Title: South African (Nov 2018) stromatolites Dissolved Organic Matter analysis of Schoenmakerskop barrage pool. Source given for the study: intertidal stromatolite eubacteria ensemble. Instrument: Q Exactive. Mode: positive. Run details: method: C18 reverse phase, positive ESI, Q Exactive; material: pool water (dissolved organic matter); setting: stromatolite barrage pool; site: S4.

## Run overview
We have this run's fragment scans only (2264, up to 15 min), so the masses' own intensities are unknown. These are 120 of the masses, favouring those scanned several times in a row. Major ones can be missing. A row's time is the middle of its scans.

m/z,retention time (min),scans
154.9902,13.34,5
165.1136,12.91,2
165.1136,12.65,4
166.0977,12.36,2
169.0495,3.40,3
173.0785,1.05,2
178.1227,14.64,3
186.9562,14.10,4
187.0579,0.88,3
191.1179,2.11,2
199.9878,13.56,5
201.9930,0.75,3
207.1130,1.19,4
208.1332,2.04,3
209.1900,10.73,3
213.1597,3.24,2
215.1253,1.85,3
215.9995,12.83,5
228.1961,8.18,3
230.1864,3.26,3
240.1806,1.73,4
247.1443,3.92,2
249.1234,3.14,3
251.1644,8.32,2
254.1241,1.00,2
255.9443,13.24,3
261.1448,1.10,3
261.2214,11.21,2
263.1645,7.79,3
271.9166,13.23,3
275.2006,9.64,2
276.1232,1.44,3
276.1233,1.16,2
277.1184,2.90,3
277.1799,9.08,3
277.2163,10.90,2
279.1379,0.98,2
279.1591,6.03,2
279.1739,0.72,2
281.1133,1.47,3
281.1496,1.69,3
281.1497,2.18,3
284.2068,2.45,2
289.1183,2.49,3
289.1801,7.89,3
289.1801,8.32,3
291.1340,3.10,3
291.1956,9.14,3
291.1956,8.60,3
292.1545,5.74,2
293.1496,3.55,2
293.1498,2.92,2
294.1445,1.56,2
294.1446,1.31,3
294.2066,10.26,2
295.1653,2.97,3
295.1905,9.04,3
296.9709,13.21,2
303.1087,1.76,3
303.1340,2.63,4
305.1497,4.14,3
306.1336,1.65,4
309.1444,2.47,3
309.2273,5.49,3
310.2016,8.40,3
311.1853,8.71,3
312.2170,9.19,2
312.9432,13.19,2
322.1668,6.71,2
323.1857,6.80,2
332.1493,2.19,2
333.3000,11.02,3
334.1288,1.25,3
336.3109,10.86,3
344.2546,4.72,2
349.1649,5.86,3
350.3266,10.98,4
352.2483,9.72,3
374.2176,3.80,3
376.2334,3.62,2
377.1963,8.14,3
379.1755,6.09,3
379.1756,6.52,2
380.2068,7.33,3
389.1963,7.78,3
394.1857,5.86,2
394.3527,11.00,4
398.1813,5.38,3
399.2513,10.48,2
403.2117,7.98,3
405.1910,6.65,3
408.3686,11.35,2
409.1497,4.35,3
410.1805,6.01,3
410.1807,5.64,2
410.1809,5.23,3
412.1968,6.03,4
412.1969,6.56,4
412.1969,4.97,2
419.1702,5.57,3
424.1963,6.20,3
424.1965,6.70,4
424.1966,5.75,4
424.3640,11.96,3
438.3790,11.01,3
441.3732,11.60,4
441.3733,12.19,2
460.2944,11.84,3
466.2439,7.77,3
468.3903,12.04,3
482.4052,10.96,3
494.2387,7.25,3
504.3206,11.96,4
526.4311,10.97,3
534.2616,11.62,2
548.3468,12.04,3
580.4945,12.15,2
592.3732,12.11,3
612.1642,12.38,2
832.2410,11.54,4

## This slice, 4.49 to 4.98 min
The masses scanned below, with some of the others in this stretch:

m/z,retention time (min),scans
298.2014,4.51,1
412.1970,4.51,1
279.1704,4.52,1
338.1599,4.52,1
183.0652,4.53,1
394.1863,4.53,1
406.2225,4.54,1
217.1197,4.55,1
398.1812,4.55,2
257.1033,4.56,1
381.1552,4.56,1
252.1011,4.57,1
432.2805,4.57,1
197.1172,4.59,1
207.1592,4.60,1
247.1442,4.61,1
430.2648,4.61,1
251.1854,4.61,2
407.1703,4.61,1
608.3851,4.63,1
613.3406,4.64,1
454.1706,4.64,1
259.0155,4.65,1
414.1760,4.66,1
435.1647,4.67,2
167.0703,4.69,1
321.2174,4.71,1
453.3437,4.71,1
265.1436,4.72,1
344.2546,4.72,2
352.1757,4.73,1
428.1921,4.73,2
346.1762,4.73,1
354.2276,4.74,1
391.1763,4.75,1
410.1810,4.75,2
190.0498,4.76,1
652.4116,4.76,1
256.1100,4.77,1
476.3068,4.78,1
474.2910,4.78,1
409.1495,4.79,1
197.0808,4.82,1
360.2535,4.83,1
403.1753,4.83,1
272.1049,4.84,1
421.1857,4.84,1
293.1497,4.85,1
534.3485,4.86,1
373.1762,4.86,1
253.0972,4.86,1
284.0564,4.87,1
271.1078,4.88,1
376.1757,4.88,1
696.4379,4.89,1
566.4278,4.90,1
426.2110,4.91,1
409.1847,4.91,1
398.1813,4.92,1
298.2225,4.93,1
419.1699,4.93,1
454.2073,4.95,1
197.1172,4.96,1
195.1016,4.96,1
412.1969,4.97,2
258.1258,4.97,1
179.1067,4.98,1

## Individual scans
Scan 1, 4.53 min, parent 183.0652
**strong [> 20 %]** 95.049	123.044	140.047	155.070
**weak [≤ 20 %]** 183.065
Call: [M+H]+, C9H10O4, c1c(C=O)cc(OC)c(O)c1OC, Syringaldehyde [level 2]. (Phenols).
Peak formulas, by exact mass: 95.049: C6H7O+ loss of C3H4O3; 123.044: C7H7O2+ loss of C2H4O2; 140.047: C7H8O3+•; 155.070: C8H11O3+ loss of CO; 183.065: precursor

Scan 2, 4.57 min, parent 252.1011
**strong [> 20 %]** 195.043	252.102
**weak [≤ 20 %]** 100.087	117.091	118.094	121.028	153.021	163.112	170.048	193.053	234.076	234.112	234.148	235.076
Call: Likely Cycloguanil, CC1(C)N=C(N)N=C(N)N1c1ccc(Cl)cc1 or a close isomer (C11H14ClN5, [M+H]+). A better scan would help confirm this. Estimated probability 0.86.
Structure candidates for C11H14ClN5 [M+H]+, most likely first: Cycloguanil, CC1(C)N=C(N)N=C(N)N1c1ccc(Cl)cc1: 0.41; 1-(3-chlorophenyl)-6,6-dimethyl-1,3,5-triazine-2,4-diamine, CC1(C)N=C(N)N=C(N)N1c1cccc(Cl)c1: 0.06; none of these: 0.53
Peak formulas, by exact mass: 100.087: C4H10N3+; 153.021: C7H6ClN2+ loss of C4H9N3; 170.048: C7H9ClN3+ loss of C4H6N2; 193.053: C10H10ClN2+ loss of CH5N3; 195.043: C8H8ClN4+ loss of C3H7N; 252.102: precursor

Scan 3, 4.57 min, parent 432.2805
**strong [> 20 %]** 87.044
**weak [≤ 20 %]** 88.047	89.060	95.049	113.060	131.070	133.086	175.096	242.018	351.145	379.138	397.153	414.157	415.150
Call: [M+NH4]+ of C18H38O10, probably Nonaethylene glycol, OCCOCCOCCOCCOCCOCCOCCOCCOCCO. Estimated probability 0.72. Likely class: Organooxygen compounds.
Structure candidates for C18H38O10 [M+NH4]+, most likely first: Nonaethylene glycol, OCCOCCOCCOCCOCCOCCOCCOCCOCCO: 0.72; none of these: 0.28
Peak formulas, by exact mass: 87.044: C4H7O2+; 89.060: C4H9O2+ (piece *CCOCCO); 95.049: C6H7O+; 113.060: C6H9O2+; 131.070: C6H11O3+; 133.086: C6H13O3+ (piece *CCOCCOCCO); 175.096: C8H15O4+

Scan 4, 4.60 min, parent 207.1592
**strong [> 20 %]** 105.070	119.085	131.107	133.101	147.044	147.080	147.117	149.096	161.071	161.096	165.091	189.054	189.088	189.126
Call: Ion C10H23O4+, likely [M+H]+ of C10H22O4; structure open.

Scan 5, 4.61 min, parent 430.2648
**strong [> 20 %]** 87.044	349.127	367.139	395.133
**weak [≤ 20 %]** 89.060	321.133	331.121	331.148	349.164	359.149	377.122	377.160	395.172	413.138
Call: Ion C18H40NO10+, likely [M+NH4]+ of C18H36O10; structure open.

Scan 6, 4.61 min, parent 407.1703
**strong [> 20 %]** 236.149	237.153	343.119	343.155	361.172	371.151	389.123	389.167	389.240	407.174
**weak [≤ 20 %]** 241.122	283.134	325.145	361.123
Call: Losses from the precursor: CH2O2 + H2O to 343.155. No formula scored well. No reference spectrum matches.

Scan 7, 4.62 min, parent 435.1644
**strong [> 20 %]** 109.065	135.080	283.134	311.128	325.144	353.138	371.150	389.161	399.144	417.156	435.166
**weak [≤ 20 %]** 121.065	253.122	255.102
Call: Losses from the precursor: C6H12O6 to 255.102. Small ions: 135.080 C9H11O+, 121.065 C8H9O+, 109.065 C7H9O+. No formula scored well. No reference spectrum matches.

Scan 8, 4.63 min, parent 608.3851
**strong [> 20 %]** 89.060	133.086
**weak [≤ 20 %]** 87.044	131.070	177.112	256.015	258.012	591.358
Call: [M+NH4]+ of C26H54O14. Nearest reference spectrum HO-PEG13-OH, OCCOCCOCCOCCOCCOCCOCCOCCOCCOCCOCCOCCOCCO; the fit is partial, so an isomer is as likely.
Peak formulas, by exact mass: 87.044: C4H7O2+; 89.060: C4H9O2+; 133.086: C6H13O3+; 177.112: C8H17O4+

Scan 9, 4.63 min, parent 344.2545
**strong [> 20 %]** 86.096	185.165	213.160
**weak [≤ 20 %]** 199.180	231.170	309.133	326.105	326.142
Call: Tentatively Val-Leu-Ile, CCC(C)C(NC(=O)C(CC(C)C)NC(=O)C(N)C(C)C)C(=O)O or a related isomer (C17H33N3O4, [M+H]+). Estimated probability 0.51. Likely class: Polypeptides.
Peak formulas, by exact mass: 86.096: C5H12N+; 185.165: C10H21N2O+; 199.180: C11H23N2O+; 213.160: C11H21N2O2+; 231.170: C11H23N2O3+

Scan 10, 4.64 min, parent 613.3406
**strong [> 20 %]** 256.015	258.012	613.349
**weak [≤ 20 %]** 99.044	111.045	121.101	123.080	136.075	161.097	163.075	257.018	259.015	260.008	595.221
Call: Elutes with scan 8, and together they fit one molecule, C26H54O14, as [M+NH4]+ there and [M+Na]+ here. Going by this scan only: Small ions: 123.080 C8H11O+, 111.045 C6H7O2+, 99.044 C5H7O2+. No formula scored well. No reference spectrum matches.

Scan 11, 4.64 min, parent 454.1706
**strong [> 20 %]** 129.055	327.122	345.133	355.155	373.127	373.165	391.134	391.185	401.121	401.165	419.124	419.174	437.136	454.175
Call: Small ions: 129.055 C6H9O3+. No formula scored well. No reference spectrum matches.

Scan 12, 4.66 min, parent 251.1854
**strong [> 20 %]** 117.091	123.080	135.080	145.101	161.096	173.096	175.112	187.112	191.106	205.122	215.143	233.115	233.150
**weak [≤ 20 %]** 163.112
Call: Small ions: 117.091 C6H13O2+. No formula scored well. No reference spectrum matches.

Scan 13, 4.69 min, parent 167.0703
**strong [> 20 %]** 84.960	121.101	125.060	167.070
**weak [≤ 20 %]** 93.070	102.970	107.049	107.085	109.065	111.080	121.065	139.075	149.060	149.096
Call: Ion C9H11O3+, likely [M+H]+ of C9H10O3; structure open. Estimated probability 0.82.
Structure candidates for C9H10O3 [M+H]+, most likely first: 3-phenyllactic acid, O=C(O)C(O)Cc1ccccc1: 0.06; 3-[5-(hydroxymethyl)furan-2-yl]-2-methylprop-2-enal, CC(C=O)=Cc1ccc(CO)o1: 0.04; none of these: 0.90
Peak formulas, by exact mass: 93.070: C7H9+ loss of C2H2O3; 107.049: C7H7O+ loss of C2H4O2; 109.065: C7H9O+ loss of C2H2O2; 111.080: C7H11O+ loss of C2O2; 121.065: C8H9O+ loss of CH2O2; 125.060: C7H9O2+ loss of C2H2O; 139.075: C8H11O2+ loss of CO; 149.060: C9H9O2+ loss of H2O; 167.070: precursor

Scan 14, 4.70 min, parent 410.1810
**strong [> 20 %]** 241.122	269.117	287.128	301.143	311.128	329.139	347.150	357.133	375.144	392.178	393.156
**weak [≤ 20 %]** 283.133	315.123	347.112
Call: Losses from the precursor: H2O + NH3 to 375.144. No formula scored well. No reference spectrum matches.

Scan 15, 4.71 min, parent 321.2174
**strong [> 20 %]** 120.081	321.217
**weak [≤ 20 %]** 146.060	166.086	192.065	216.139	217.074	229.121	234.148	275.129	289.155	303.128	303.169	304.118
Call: Formula candidates: C18H29N2O3+, score 0.58. If right, neutral C18H28N2O3, [M+H]+. If C18H29N2O3+: peaks explained: 234.148 C14H20NO2+, 216.139 C14H18NO+, 192.065 C10H10NO3+, 166.086 C9H12NO2+, 146.060 C9H8NO+, 120.081 C8H10N+. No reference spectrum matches.

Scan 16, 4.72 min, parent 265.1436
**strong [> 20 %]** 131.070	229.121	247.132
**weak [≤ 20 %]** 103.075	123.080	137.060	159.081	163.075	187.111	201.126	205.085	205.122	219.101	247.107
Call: Ion C15H21O4+, likely [M+H]+ of C15H20O4; structure open. Estimated probability 0.84.
Peak formulas, by exact mass: 103.075: C5H11O2+; 123.080: C8H11O+; 131.070: C6H11O3+; 137.060: C8H9O2+; 159.081: C11H11O+; 163.075: C10H11O2+; 187.111: C13H15O+ loss of C2H6O3; 205.085: C12H13O3+ loss of C3H8O; 205.122: C13H17O2+ loss of C2H4O2; 229.121: C15H17O2+ loss of 2 H2O

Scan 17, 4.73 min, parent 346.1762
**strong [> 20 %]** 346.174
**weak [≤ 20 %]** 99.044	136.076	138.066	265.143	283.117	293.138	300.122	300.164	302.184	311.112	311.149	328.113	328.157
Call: Small ions: 138.066 C6H8N3O+, 136.076 C8H10NO+, 99.044 C5H7O2+. No formula scored well. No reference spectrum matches.

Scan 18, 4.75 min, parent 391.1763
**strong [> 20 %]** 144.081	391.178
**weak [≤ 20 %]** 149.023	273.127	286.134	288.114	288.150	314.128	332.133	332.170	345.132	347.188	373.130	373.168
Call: Formula candidates: C22H23N4O3+, score 0.69. If right, neutral C22H22N4O3, [M+H]+. If C22H23N4O3+: fragment formulas: 347.188 C21H23N4O+, 314.128 C20H16N3O+, 288.150 C19H18N3+, 288.114 C18H14N3O+, 286.134 C19H16N3+, 273.127 C20H17O+, 149.023 C8H5O3+, 144.081 C10H10N+. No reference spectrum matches.

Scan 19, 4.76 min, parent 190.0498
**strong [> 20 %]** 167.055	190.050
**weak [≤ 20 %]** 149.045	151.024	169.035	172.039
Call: Ion formula C10H8NO3+; adduct and structure open.

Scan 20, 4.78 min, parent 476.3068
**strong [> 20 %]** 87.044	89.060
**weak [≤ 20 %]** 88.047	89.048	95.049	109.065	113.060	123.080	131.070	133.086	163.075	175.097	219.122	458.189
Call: Tentatively decaethylene glycol, OCCOCCOCCOCCOCCOCCOCCOCCOCCOCCO (C20H42O11, [M+NH4]+). Estimated probability 0.69.
Structure candidates for C20H42O11 [M+NH4]+, most likely first: decaethylene glycol, OCCOCCOCCOCCOCCOCCOCCOCCOCCOCCO: 0.69; COC(COCCOCCOCCOCCOCCOCCOCCOCCO)OC: 0.03; none of these: 0.28
Peak formulas, by exact mass: 87.044: C4H7O2+; 89.060: C4H9O2+; 95.049: C6H7O+; 109.065: C7H9O+; 113.060: C6H9O2+; 123.080: C8H11O+; 131.070: C6H11O3+; 133.086: C6H13O3+; 175.097: C8H15O4+; 219.122: C10H19O5+

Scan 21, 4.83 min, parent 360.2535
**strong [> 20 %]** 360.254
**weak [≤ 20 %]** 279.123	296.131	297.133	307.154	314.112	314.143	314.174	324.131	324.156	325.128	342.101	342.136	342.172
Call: No formula scored well. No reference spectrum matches.

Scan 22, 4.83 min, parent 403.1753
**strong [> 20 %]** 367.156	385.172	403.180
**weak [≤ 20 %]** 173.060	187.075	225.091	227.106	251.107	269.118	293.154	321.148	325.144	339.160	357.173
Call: Losses from the precursor: CH2O2 + H2O to 339.160. No formula scored well. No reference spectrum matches.

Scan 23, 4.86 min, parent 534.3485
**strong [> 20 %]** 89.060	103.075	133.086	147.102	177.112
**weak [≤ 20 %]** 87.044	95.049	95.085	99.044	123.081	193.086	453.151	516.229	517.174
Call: [M+NH4]+ of C23H48O12, probably COCCOCCOCCOCCOCCOCCOCCOCCOCCOCCOCCO. Estimated probability 0.72.
Structure candidates for C23H48O12 [M+NH4]+, most likely first: COCCOCCOCCOCCOCCOCCOCCOCCOCCOCCOCCO: 0.72; none of these: 0.28
Peak formulas, by exact mass: 87.044: C4H7O2+; 89.060: C4H9O2+; 95.049: C6H7O+; 95.085: C7H11+; 99.044: C5H7O2+; 103.075: C5H11O2+ (piece *CCOCCOC); 123.081: C8H11O+; 133.086: C6H13O3+; 147.102: C7H15O3+ (piece *CCOCCOCCOC); 177.112: C8H17O4+; 193.086: C11H13O3+

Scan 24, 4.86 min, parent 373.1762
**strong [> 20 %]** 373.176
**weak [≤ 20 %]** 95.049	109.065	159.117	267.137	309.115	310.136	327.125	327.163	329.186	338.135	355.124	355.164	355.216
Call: Ion C20H25N2O5+, likely [M+H]+ of C20H24N2O5; structure open. A better scan would help confirm this. Estimated probability 0.84.
Peak formulas, by exact mass: 95.049: C6H7O+; 109.065: C7H9O+; 159.117: C12H15+; 267.137: C18H19O2+; 329.186: C19H25N2O3+ loss of CO2; 373.176: precursor

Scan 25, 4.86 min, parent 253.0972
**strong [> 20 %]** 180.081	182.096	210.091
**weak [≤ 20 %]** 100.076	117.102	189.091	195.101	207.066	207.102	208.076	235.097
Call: Tentatively Oxcarbazepine, NC(=O)N1c2ccccc2CC(=O)c2ccccc21 (C15H12N2O2, [M+H]+). Estimated probability 0.59. Likely class: Benzazepines.
Structure candidates for C15H12N2O2 [M+H]+, most likely first: Oxcarbazepine, NC(=O)N1c2ccccc2CC(=O)c2ccccc21: 0.59; Carbamazepine-10,11-epoxide, NC(=O)N1c2ccccc2C2OC2c2ccccc21: 0.19; none of these: 0.22
Peak formulas, by exact mass: 180.081: C13H10N+ loss of C2H3NO2; 182.096: C13H12N+ loss of C2HNO2; 208.076: C14H10NO+ loss of CH3NO; 210.091: C14H12NO+ loss of HNCO

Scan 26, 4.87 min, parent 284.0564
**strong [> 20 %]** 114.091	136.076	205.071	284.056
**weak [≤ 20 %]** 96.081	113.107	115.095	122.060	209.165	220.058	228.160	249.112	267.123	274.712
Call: Ion C10H13F3NO3S+, likely [M+H]+ of C10H12F3NO3S; structure open. Estimated probability 0.98.
Structure candidates for C10H12F3NO3S [M+H]+, most likely first: Cc1c(OCC(F)(F)F)ccnc1CS(C)(=O)=O: 0.18; none of these: 0.82
Peak formulas, by exact mass: 96.081: C6H10N+; 114.091: C6H12NO+; 136.076: C8H10NO+; 205.071: C9H10F3NO+•; 220.058: C9H9F3NO2+ loss of CH4OS; 284.056: precursor

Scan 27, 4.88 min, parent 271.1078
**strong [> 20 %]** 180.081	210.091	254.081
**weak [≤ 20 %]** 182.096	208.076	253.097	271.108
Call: [M+H]+ of 10,11-Dihydro-10,11-dihydroxycarbamazepine (C15H14N2O3); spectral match. NC(=O)N1c2ccccc2C(O)C(O)c2ccccc21. (Organoheterocyclic compounds / Benzazepines).
Peak formulas, by exact mass: 180.081: C13H10N+ loss of C2H5NO3; 182.096: C13H12N+ loss of C2H3NO3; 208.076: C14H10NO+ loss of CH5NO2; 210.091: C14H12NO+ loss of CH3NO2; 253.097: C15H13N2O2+ loss of H2O; 254.081: C15H12NO3+ loss of NH3; 271.108: precursor

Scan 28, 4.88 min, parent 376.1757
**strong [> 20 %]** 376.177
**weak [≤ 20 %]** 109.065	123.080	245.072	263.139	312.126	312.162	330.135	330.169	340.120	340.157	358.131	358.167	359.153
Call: Ion formula probably C20H26NO6+. This ion alone may not settle the call.

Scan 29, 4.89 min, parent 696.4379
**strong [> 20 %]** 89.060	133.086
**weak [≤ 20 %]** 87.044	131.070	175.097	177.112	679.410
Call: [M+NH4]+ of C30H62O16, probably HO-PEG15-OH, OCCOCCOCCOCCOCCOCCOCCOCCOCCOCCOCCOCCOCCOCCOCCO. Estimated probability 0.89. Likely class: Organooxygen compounds.
Structure candidates for C30H62O16 [M+NH4]+, most likely first: HO-PEG15-OH, OCCOCCOCCOCCOCCOCCOCCOCCOCCOCCOCCOCCOCCOCCOCCO: 0.89; none of these: 0.11
Peak formulas, by exact mass: 87.044: C4H7O2+; 89.060: C4H9O2+ (piece *CCOCCO); 131.070: C6H11O3+; 133.086: C6H13O3+ (piece *CCOCCOCCO); 177.112: C8H17O4+ (piece *CCOCCOCCOCCO)

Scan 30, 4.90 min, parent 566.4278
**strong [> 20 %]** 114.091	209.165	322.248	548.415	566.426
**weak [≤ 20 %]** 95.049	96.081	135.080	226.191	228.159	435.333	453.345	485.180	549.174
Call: Tentatively O=C1CCCCCNC(=O)CCCCCNC(=O)CCCCCNC(=O)CCCCCNC(=O)CCCCCN1 (C30H55N5O5, [M+H]+). A better scan would help confirm this. Estimated probability 0.53.
Structure candidates for C30H55N5O5 [M+H]+, most likely first: O=C1CCCCCNC(=O)CCCCCNC(=O)CCCCCNC(=O)CCCCCNC(=O)CCCCCN1: 0.53; none of these: 0.47
Peak formulas, by exact mass: 95.049: C6H7O+; 96.081: C6H10N+; 114.091: C6H12NO+; 135.080: C9H11O+; 209.165: C12H21N2O+; 226.191: C12H24N3O+; 228.159: C12H22NO3+; 322.248: C18H32N3O2+; 435.333: C24H43N4O3+; 548.415: C30H54N5O4+ loss of H2O; 566.426: precursor

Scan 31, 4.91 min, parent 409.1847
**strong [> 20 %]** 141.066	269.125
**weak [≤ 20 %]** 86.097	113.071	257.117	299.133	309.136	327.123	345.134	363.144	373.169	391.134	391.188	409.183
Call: Small ions: 141.066 C6H9N2O2+, 113.071 C5H9N2O+, 86.097 C5H12N+. No formula scored well. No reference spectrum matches.

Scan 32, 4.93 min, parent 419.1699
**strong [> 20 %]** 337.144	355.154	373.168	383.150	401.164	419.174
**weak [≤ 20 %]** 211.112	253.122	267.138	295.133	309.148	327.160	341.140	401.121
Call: Losses from the precursor: CH2O2 + H2O to 355.154. No formula scored well. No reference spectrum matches.

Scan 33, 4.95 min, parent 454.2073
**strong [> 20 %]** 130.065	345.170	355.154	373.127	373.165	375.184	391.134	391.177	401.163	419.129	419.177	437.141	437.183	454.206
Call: Ion formula C22H32NO9+; adduct and structure open.

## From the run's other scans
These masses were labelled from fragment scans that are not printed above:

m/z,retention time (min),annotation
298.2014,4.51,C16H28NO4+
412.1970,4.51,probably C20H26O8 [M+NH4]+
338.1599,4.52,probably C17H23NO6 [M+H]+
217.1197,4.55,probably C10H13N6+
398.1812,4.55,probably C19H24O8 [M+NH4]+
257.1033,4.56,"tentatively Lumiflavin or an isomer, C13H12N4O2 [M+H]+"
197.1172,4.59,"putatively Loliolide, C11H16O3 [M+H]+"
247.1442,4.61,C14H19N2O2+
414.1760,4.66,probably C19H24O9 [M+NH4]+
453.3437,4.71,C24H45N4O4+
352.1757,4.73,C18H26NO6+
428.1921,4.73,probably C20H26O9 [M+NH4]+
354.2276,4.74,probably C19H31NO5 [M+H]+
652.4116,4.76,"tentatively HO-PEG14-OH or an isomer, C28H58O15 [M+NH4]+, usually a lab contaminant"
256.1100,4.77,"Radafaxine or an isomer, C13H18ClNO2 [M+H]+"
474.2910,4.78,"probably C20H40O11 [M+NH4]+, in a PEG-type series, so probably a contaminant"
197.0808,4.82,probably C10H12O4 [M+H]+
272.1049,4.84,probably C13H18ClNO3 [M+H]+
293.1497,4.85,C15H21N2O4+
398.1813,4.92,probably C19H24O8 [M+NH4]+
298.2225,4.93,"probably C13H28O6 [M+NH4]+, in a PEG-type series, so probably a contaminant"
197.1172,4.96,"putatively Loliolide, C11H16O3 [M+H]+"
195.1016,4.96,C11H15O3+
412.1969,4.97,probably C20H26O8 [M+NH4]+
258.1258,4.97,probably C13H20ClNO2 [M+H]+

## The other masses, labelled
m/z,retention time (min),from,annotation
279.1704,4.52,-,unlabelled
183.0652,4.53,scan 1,"putatively Syringaldehyde, C9H10O4 [M+H]+"
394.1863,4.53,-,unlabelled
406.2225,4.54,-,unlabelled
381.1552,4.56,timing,probably [M+H]+ of the molecule that gives 398.1812 (C19H24O8)
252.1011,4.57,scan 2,"likely Cycloguanil or an isomer, C11H14ClN5 [M+H]+"
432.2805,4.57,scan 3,"likely Nonaethylene glycol, C18H38O10 [M+NH4]+, usually a lab contaminant"
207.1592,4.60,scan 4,probably C10H22O4 [M+H]+
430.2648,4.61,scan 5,"probably C18H36O10 [M+NH4]+, in a PEG-type series, so probably a contaminant"
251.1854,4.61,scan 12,unlabelled
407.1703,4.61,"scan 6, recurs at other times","unlabelled (perhaps background, or a peak's tail)"
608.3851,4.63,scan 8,"tentatively HO-PEG13-OH or an isomer, C26H54O14 [M+NH4]+, usually a lab contaminant"
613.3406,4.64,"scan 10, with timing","probably [M+Na]+ of the molecule that gives 608.3851 (tentatively HO-PEG13-OH or an isomer), usually a lab contaminant"
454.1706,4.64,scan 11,unlabelled
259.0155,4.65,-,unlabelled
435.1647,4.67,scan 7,unlabelled
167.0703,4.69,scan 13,probably C9H10O3 [M+H]+
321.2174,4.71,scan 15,unlabelled
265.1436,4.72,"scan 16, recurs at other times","probably C15H20O4 [M+H]+ (perhaps background, or a peak's tail)"
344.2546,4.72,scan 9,"tentatively Val-Leu-Ile or an isomer, C17H33N3O4 [M+H]+"
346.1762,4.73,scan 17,unlabelled
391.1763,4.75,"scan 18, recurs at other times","unlabelled (perhaps background, or a peak's tail)"
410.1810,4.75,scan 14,unlabelled
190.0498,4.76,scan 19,probably C10H8NO3+
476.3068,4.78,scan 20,"tentatively decaethylene glycol, C20H42O11 [M+NH4]+, usually a lab contaminant"
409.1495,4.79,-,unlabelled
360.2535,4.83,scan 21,unlabelled
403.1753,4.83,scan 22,unlabelled
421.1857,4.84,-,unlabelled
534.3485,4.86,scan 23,"likely COCCOCCOCCOCCOCCOCCOCCOCCOCCOCCOCCO, C23H48O12 [M+NH4]+, usually a lab contaminant"
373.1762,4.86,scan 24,probably C20H24N2O5 [M+H]+
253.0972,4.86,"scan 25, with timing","tentatively Oxcarbazepine, C15H12N2O2 [M+H]+, though it may just be [M+H-H2O]+ of the molecule that gives 271.1078 (putatively 10,11-Dihydro-10,11-dihydroxycarbamazepine)"
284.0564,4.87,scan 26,probably C10H12F3NO3S [M+H]+
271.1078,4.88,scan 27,"putatively 10,11-Dihydro-10,11-dihydroxycarbamazepine, C15H14N2O3 [M+H]+"
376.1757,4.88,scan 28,tentatively C20H26NO6+
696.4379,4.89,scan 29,"likely HO-PEG15-OH, C30H62O16 [M+NH4]+, usually a lab contaminant"
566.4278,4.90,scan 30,"tentatively O=C1CCCCCNC(=O)CCCCCNC(=O)CCCCCNC(=O)CCCCCNC(=O)CCCCCN1, C30H55N5O5 [M+H]+, usually a lab contaminant"
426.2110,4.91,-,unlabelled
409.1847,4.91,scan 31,unlabelled
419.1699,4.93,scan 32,unlabelled
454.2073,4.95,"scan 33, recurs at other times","probably C22H32NO9+ (perhaps background, or a peak's tail)"
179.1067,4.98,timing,probably [M+H-H2O]+ of the molecule that gives 197.1172 (putatively Loliolide)

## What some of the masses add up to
- At 4.55 min, 2 masses probably come from one molecule, C19H24O8: 398.1812 [M+NH4]+ and 381.1552 [M+H]+.
- At 4.63 min, 2 masses probably come from one molecule, tentatively HO-PEG13-OH or an isomer (C26H54O14), usually a lab contaminant: 608.3851 [M+NH4]+ and 613.3406 [M+Na]+.
- At 4.96 min, 2 masses probably come from one molecule, putatively Loliolide (C11H16O3): 197.1172 [M+H]+ and 179.1067 [M+H-H2O]+.